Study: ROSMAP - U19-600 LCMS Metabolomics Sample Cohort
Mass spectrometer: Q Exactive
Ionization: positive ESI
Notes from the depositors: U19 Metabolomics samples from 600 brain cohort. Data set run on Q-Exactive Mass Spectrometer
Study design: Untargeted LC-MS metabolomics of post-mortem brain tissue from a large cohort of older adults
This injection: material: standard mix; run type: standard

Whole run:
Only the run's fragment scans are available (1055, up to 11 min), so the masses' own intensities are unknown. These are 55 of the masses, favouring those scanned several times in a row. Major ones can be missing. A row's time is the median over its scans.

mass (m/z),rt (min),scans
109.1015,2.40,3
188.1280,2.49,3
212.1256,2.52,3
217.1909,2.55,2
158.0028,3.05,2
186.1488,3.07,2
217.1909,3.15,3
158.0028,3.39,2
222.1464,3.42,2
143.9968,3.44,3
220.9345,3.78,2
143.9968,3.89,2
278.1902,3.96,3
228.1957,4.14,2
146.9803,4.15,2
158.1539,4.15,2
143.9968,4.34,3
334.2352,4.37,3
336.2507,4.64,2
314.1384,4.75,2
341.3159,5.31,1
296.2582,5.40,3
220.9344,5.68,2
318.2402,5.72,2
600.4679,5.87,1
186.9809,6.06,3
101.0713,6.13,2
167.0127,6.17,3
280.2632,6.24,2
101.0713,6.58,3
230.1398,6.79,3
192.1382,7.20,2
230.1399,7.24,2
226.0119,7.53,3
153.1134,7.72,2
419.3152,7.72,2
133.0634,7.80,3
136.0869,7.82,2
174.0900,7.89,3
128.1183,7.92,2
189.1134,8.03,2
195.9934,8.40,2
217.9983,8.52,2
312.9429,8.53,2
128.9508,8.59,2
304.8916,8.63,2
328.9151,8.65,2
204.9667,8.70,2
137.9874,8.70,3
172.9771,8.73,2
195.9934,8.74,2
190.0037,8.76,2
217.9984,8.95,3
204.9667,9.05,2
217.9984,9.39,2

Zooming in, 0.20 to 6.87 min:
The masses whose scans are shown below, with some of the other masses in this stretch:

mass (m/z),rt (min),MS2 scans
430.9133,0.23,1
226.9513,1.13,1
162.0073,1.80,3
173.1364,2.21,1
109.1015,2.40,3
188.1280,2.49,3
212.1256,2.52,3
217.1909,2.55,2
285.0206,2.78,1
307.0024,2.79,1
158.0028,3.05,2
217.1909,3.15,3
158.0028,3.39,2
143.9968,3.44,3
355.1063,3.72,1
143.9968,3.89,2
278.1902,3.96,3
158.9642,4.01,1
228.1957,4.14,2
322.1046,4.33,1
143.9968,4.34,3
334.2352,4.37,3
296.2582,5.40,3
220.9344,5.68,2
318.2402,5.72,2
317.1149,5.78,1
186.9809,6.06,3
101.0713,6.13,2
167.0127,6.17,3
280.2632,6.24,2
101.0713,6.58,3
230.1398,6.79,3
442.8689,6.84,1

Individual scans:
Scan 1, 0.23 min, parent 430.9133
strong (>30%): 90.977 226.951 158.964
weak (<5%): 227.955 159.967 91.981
Likely salt cluster ion. (p = 0.84)

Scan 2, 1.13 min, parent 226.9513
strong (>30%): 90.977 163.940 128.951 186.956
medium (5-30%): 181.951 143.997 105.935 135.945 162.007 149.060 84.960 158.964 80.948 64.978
Likely salt cluster ion. (p = 0.80)

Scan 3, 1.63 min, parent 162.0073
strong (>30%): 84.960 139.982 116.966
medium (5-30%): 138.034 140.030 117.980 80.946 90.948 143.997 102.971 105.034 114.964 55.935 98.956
Likely inorganic or metal-containing ion. (p = 0.80)

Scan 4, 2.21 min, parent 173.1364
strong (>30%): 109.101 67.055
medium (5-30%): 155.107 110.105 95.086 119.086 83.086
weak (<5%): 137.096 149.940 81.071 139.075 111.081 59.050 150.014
The ion is C9H18NO2+. What was isolated is the M+1 isotope of that ion. (p = 0.98)

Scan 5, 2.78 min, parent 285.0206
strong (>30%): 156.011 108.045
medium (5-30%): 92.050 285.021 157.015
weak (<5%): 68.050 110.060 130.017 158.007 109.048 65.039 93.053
Neutral formula C10H9ClN4O2S ([M+H]+); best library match Sulfachloropyridazine, SMILES Nc1ccc(S(=O)(=O)Nc2ccc(Cl)nn2)cc1. The isomer Sulfaclozine (Nc1ccc(S(=O)(=O)Nc2cncc(Cl)n2)cc1) fits about as well. (Benzenoids > Benzene and substituted derivatives).
Annotated peaks: 65.039 C5H5+ | 68.050 C4H6N+ | 92.050 C6H6N+ (loss of C4H4ClN3O2S) | 108.045 C6H6NO+ (loss of C4H4ClN3OS) | 110.060 C6H8NO+ (loss of C4H2ClN3OS) | 130.017 C4H5ClN3+ (loss of C6H5NO2S) | 156.011 C6H6NO2S+ (loss of C4H4ClN3) | 285.021 C10H10ClN4O2S+ precursor

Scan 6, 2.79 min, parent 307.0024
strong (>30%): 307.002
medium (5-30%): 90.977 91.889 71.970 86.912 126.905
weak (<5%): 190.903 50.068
Elutes with scan 5, and the two masses fit one molecule, C10H9ClN4O2S, as [M+H]+ there and [M+Na]+ here. The ion is then C10H9ClN4NaO2S+.

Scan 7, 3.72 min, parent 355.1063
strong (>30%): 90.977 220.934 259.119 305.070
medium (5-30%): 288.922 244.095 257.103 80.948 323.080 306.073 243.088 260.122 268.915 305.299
The ion is C14H19N4O5S+. This scan alone may not settle the call. Some main peaks are unassigned, so the spectrum may be mixed.

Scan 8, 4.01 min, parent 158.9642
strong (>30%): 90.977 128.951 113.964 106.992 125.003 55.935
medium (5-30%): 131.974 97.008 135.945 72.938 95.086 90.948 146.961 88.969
Likely salt cluster ion. This scan alone may not settle the call. (p = 0.78)

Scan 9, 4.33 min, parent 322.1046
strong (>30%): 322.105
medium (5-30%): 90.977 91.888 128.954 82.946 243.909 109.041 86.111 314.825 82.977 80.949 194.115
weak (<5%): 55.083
The ion is C17H17NNaO4+. This ion alone may not settle the call.

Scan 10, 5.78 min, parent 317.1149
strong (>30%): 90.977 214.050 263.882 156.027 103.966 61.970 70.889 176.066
Tentative composition C16H22KO4+. This ion alone may not settle the call. Some main peaks are unassigned, so the spectrum may be mixed.

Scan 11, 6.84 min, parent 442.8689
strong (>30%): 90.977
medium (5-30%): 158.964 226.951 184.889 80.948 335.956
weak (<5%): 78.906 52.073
Likely inorganic or metal-containing ion. (p = 0.80)

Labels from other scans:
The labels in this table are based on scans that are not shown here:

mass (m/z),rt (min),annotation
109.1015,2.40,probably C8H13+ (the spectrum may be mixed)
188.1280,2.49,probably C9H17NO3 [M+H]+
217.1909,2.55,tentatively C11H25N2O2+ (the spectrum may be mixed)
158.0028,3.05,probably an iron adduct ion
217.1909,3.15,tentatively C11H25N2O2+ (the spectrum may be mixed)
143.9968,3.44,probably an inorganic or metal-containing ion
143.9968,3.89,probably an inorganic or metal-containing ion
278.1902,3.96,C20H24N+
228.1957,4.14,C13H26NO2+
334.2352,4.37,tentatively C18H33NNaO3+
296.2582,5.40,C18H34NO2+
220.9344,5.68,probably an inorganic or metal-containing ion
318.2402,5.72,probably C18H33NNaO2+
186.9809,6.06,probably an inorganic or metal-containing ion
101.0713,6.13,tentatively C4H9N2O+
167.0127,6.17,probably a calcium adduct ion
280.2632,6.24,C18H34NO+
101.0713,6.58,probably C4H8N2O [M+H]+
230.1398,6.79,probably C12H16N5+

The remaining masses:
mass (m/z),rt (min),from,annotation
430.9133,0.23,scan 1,probably a salt cluster ion
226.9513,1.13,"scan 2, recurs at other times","probably a salt cluster ion (perhaps background, or a peak's tail)"
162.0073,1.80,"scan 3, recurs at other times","probably an inorganic or metal-containing ion (perhaps background, or a peak's tail)"
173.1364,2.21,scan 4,perhaps an isotope peak of C9H18NO2+
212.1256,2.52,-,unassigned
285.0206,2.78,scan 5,"putatively Sulfachloropyridazine or an isomer, C10H9ClN4O2S [M+H]+, often an added standard"
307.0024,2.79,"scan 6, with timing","probably [M+Na]+ of the molecule that gives 285.0206 (putatively Sulfachloropyridazine or an isomer), often an added standard"
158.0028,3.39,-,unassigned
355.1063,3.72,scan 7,probably C14H19N4O5S+ (the spectrum may be mixed)
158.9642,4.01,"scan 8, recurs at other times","probably a salt cluster ion (perhaps background, or a peak's tail)"
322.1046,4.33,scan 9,probably C17H17NNaO4+
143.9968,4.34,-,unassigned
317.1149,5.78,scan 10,tentatively C16H22KO4+ (the spectrum may be mixed)
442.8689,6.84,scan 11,probably an inorganic or metal-containing ion

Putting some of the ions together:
- At 2.78 min, 2 masses probably come from one molecule, putatively Sulfachloropyridazine or an isomer (C10H9ClN4O2S), often an added standard: 285.0206 [M+H]+ and 307.0024 [M+Na]+.